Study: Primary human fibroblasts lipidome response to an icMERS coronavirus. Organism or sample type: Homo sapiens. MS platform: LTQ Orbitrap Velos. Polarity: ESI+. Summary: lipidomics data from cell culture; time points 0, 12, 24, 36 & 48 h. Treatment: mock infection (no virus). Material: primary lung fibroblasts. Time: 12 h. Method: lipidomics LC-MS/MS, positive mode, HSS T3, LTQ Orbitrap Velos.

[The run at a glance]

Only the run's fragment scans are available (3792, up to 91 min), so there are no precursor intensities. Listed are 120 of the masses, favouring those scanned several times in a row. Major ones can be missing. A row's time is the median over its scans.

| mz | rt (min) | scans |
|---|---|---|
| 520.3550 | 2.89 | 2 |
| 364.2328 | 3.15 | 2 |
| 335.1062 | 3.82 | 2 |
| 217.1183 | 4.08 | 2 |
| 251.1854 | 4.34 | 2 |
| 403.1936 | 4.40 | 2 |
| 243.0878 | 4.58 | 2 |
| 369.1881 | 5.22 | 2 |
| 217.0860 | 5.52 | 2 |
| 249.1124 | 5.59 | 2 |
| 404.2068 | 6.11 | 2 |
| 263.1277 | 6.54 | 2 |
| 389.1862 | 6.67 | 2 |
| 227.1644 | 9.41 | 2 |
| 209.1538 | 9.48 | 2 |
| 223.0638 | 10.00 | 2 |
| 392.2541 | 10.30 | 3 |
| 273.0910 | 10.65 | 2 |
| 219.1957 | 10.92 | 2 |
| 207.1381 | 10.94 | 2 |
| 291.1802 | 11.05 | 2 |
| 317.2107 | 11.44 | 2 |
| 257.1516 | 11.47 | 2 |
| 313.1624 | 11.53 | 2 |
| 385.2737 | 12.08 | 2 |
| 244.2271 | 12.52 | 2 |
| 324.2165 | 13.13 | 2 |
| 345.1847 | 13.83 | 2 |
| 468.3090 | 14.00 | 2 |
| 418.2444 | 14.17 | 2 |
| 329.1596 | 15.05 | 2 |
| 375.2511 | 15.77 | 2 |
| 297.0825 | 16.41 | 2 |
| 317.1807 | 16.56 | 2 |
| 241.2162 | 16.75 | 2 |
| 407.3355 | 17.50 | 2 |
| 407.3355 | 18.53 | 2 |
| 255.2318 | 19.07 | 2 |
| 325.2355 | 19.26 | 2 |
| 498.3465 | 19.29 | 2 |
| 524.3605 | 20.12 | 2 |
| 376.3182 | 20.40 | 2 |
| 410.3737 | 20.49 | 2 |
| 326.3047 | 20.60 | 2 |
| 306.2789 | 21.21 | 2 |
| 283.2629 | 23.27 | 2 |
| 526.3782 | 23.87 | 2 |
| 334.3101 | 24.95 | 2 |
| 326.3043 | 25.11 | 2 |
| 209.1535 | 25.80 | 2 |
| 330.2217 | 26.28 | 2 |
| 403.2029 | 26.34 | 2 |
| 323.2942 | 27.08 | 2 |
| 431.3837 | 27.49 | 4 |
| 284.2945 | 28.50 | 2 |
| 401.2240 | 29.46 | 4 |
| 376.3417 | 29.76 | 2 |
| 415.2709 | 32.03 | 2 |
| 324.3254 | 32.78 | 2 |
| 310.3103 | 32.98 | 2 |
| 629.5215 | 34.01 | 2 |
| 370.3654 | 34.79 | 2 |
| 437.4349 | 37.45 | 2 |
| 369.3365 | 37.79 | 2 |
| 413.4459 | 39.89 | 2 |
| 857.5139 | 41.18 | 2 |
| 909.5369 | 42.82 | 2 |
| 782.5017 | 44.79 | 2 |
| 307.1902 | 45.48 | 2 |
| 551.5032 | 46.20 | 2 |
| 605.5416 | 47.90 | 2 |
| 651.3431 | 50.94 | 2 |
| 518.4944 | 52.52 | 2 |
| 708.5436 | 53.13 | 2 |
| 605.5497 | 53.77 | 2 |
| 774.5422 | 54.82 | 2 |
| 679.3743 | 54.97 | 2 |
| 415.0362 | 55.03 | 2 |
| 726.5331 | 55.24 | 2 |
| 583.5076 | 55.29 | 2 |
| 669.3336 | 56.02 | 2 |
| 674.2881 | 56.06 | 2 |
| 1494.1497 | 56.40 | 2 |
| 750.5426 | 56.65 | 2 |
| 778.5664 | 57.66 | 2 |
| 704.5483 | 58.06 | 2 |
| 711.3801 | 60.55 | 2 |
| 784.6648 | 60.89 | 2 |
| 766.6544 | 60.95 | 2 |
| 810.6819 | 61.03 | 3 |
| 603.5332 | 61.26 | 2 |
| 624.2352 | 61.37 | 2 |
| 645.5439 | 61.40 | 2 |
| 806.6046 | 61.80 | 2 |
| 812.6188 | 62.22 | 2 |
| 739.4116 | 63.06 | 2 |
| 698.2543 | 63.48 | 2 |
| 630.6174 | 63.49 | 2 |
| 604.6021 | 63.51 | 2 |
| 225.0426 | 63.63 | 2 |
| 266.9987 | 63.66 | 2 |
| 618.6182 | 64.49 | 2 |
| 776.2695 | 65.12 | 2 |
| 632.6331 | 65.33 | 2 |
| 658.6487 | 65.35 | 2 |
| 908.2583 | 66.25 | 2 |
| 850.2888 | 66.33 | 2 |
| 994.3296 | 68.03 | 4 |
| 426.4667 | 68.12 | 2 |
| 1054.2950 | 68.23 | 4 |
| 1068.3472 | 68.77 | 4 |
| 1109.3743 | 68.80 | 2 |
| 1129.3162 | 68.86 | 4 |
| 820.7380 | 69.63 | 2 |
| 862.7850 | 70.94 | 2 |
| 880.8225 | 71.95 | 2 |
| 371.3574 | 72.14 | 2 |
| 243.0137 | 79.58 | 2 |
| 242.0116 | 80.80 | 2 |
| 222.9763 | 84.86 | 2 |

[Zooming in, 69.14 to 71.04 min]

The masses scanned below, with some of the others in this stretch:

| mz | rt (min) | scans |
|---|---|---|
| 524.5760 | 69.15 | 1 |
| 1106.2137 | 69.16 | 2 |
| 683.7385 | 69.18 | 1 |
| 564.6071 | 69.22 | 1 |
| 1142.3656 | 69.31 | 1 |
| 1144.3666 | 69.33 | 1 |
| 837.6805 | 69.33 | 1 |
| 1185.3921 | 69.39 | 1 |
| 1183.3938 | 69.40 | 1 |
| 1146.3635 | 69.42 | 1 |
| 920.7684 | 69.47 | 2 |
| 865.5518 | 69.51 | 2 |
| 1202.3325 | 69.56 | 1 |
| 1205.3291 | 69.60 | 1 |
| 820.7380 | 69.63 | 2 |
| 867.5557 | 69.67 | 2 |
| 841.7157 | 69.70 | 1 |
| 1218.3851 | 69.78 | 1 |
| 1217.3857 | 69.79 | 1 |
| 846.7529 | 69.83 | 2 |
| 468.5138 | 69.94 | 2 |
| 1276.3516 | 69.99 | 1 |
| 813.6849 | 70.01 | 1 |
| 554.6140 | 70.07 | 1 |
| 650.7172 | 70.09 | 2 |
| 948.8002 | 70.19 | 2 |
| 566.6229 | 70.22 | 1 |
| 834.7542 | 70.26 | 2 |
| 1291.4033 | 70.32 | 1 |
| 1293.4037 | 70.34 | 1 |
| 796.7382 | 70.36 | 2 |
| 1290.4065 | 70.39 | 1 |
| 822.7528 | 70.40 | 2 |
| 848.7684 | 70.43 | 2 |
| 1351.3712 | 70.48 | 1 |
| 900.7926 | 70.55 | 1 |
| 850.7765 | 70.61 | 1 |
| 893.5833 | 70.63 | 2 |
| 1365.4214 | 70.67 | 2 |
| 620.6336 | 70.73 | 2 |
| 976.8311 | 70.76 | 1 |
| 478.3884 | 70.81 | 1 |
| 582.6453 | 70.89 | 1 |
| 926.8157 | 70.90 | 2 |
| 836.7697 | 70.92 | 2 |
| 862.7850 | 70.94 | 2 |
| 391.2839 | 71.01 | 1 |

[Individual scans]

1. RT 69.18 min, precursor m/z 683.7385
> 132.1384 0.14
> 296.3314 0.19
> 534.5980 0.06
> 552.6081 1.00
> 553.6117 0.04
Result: Reads as inorganic or metal-containing ion. (p = 0.80)

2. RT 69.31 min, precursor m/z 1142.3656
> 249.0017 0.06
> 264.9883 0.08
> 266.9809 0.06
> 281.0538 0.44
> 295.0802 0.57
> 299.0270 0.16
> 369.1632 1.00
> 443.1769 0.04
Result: Reads as siloxane background ion. A better scan would help confirm this. (p = 0.93)

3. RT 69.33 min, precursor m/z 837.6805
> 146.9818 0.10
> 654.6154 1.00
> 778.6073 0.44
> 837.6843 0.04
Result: Likely the lipid SM 42:1;O2 (C47H95N2O6P, [M+Na]+). (p = 0.83).
Annotated peaks: 146.9818: C2H5NaO4P+ | 778.6073: C44H86NNaO6P+ (C3H9N lost) | 837.6843: precursor

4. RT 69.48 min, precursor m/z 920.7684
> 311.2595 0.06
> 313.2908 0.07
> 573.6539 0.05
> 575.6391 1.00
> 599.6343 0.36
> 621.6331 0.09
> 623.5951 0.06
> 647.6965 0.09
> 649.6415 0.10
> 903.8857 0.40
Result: Ion formula probably C59H102NO6+.

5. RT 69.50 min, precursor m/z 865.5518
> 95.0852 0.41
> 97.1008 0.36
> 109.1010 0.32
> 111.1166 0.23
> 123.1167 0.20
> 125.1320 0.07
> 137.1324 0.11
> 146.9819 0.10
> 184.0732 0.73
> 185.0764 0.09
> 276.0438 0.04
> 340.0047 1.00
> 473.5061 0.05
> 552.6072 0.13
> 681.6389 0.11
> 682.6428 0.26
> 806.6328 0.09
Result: By mass alone: 137.1324 C10H17+, 125.1320 C9H17+, 123.1167 C9H15+, 111.1166 C8H15+, 109.1010 C8H13+, 97.1008 C7H13+, 95.0852 C7H11+.

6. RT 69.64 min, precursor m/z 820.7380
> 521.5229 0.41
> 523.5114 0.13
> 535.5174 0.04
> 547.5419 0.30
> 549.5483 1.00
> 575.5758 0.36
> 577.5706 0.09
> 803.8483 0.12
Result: Ion formula probably C51H98NO6+. (p = 0.61).
Annotated peaks: 575.5758: C39H75O2+

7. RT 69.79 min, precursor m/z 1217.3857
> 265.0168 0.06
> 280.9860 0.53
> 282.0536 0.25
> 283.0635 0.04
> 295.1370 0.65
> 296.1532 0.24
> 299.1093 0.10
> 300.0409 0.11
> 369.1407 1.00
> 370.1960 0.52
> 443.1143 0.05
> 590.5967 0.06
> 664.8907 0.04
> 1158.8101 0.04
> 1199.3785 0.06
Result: Reads as siloxane background ion. A better scan would help confirm this. (p = 0.93)

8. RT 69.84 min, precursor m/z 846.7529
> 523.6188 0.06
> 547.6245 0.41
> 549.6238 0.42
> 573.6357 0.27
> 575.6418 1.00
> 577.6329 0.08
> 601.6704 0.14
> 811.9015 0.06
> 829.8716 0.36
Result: Ion formula probably C53H100NO6+. A better scan would help confirm this.

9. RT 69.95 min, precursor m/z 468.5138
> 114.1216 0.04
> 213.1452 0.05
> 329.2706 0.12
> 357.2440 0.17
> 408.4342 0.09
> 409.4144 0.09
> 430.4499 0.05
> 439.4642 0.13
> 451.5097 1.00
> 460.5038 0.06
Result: Ion formula probably C31H66NO+. (p = 0.81)

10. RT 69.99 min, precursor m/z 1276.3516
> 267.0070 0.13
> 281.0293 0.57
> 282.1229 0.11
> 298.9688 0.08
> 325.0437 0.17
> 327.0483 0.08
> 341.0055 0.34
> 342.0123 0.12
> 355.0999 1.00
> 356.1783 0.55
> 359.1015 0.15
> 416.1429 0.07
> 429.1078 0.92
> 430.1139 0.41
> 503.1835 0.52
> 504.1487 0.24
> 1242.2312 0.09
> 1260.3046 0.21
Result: Reads as siloxane background ion. A better scan would help confirm this. (p = 0.93)

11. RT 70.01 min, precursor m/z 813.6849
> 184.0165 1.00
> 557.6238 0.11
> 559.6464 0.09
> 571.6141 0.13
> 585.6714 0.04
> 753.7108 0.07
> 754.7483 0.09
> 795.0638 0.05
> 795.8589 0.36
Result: Likely the lipid SM 42:2;O2 (C47H93N2O6P, [M+H]+). A better scan would help confirm this. (p = 0.79).
Annotated peaks: 184.0165: C7H7NO3P+

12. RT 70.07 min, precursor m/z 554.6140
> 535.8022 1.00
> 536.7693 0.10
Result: Reads as inorganic or metal-containing ion. (p = 0.80)

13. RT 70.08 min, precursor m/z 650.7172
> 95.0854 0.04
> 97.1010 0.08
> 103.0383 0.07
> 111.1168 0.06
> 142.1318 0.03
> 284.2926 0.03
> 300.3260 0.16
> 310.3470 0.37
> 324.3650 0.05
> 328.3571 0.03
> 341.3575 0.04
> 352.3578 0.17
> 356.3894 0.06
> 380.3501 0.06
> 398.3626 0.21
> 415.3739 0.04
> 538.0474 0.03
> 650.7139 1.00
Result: By mass alone: 111.1168 C8H15+, 103.0383 C4H7O3+, 97.1010 C7H13+, 95.0854 C7H11+.

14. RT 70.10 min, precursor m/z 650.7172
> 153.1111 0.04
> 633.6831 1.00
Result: Reads as inorganic or metal-containing ion. A better scan would help confirm this. (p = 0.78)

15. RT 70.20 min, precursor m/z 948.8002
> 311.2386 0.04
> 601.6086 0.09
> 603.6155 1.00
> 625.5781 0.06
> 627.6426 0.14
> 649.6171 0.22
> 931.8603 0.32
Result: Ion formula probably C61H106NO6+.

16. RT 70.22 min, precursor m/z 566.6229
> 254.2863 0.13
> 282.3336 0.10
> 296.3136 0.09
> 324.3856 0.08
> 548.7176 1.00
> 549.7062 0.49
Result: Reads as inorganic or metal-containing ion. (p = 0.80)

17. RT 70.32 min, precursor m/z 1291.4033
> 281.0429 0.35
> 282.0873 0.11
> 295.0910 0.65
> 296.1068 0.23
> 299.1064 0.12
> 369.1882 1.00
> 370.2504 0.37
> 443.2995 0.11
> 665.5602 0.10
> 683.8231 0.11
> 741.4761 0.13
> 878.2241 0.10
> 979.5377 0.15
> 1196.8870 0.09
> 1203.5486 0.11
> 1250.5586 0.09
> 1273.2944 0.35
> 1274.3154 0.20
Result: Reads as siloxane background ion. A better scan would help confirm this. (p = 0.93)

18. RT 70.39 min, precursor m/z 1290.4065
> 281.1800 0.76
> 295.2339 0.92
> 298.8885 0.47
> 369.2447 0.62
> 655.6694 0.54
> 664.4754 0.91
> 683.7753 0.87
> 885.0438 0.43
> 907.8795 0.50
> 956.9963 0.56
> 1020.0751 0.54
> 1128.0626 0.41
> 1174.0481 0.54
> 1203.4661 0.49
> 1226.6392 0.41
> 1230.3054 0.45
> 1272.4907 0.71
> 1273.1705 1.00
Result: Reads as siloxane background ion. A better scan would help confirm this. (p = 0.93)

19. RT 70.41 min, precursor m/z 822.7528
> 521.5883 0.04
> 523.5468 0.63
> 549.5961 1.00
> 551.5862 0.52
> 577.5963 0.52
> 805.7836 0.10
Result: Ion formula probably C51H100NO6+.

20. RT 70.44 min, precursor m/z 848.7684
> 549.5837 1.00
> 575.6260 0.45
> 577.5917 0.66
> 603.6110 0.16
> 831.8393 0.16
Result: Ion formula C53H102NO6+; adduct and structure open. (p = 0.98). Class: Glycerolipids. A better scan would help confirm this.
Annotated peaks: 577.5917: C39H77O2+

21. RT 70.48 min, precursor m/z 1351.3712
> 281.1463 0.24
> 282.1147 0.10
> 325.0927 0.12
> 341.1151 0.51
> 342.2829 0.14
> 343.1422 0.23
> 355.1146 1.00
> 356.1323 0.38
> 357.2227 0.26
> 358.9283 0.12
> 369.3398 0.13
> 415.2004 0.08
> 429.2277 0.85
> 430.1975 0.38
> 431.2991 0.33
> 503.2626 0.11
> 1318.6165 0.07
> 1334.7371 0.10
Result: Reads as siloxane background ion. A better scan would help confirm this. (p = 0.93)

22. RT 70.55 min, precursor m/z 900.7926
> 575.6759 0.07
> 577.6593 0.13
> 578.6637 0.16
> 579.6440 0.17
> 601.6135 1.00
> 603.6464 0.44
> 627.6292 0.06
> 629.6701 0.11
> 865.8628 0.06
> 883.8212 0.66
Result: Ion formula probably C57H104NO6+. What was isolated is the M+2 isotope of that ion.

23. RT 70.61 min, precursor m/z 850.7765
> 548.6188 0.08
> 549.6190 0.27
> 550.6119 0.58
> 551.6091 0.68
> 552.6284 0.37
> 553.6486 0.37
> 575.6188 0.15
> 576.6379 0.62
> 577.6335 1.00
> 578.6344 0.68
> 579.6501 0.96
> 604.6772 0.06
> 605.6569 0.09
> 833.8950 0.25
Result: Ion formula probably C53H102NO6+. What was isolated is the M+2 isotope of that ion.

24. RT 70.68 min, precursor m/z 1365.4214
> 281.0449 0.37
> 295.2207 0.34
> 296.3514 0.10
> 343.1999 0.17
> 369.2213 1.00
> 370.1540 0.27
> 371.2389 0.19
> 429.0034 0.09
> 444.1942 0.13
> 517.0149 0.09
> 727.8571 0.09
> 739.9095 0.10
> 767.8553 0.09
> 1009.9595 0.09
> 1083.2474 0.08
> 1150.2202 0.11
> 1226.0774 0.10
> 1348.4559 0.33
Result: Reads as siloxane background ion. A better scan would help confirm this. (p = 0.93)

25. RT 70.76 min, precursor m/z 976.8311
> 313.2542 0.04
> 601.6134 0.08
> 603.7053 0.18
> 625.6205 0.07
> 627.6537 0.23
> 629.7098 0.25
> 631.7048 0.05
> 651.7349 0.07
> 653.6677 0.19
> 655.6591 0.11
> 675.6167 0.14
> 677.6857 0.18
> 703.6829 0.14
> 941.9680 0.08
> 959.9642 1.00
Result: Ion formula probably C63H110NO6+.

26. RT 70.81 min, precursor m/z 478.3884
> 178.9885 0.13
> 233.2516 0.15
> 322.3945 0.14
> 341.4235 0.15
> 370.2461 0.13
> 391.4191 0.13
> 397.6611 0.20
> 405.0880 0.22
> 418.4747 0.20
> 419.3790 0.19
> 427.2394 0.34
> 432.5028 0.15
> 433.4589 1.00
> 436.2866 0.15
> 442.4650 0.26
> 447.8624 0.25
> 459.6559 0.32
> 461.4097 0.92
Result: Ion formula probably C29H52NO4+. Some main peaks are unassigned, so the spectrum may be mixed.

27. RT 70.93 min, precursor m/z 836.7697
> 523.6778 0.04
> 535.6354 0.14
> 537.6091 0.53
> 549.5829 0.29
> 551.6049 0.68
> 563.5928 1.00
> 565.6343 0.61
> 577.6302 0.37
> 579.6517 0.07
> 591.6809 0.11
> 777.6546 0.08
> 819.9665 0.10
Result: Ion formula probably C52H102NO6+.

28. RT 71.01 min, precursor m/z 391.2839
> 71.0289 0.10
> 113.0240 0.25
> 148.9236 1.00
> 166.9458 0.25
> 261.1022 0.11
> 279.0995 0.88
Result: Ion formula probably C24H39O4+. A better scan would help confirm this. Some main peaks are unassigned, so the spectrum may be mixed.

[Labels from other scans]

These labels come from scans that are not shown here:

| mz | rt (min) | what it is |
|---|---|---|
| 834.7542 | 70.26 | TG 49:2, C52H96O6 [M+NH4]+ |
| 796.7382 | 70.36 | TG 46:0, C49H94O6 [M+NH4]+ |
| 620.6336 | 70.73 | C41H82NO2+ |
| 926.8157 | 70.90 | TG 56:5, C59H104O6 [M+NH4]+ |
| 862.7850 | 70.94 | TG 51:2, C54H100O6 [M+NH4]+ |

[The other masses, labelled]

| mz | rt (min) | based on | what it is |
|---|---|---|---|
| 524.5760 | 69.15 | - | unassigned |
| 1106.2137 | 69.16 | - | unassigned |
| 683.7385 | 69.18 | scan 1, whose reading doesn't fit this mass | unassigned |
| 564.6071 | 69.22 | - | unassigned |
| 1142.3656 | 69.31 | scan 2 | probably a siloxane background ion |
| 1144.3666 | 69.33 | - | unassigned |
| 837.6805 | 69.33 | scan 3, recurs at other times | likely SM 42:1;O2, C47H95N2O6P [M+Na]+ (perhaps background, or a peak's tail) |
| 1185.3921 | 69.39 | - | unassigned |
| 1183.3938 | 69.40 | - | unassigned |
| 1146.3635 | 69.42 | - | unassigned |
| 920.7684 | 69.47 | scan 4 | tentatively C59H102NO6+ |
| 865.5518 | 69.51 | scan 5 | unassigned |
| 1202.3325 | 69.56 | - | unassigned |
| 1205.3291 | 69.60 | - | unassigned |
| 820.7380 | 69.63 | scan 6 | tentatively C51H98NO6+ |
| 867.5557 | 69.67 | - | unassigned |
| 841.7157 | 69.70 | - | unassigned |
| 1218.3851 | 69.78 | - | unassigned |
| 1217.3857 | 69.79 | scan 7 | probably a siloxane background ion |
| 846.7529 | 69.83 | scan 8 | tentatively C53H100NO6+ |
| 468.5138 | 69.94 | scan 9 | tentatively C31H66NO+ |
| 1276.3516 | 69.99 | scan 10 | probably a siloxane background ion |
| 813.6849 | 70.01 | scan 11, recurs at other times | likely SM 42:2;O2, C47H93N2O6P [M+H]+ (perhaps background, or a peak's tail) |
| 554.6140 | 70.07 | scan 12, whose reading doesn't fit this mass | unassigned |
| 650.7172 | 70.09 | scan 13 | unassigned |
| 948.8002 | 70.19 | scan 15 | tentatively C61H106NO6+ |
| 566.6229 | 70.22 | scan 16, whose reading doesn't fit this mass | unassigned |
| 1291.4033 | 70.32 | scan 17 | probably a siloxane background ion |
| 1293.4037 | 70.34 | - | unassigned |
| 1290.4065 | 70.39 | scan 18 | probably a siloxane background ion |
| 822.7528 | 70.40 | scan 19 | tentatively C51H100NO6+ |
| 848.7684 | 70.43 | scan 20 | probably C53H102NO6+ |
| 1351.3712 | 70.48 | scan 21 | probably a siloxane background ion |
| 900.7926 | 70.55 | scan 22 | perhaps an isotope peak of C57H104NO6+ |
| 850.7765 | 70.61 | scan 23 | perhaps an isotope peak of C53H102NO6+ |
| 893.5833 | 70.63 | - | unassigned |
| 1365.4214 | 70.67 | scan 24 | probably a siloxane background ion |
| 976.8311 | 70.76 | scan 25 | tentatively C63H110NO6+ |
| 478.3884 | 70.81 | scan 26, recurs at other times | tentatively C29H52NO4+ (the spectrum may be mixed) (perhaps background, or a peak's tail) |
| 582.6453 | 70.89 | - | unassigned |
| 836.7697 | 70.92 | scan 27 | tentatively C52H102NO6+ |
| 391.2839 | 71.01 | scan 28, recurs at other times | tentatively C24H39O4+ (the spectrum may be mixed) (perhaps background, or a peak's tail) |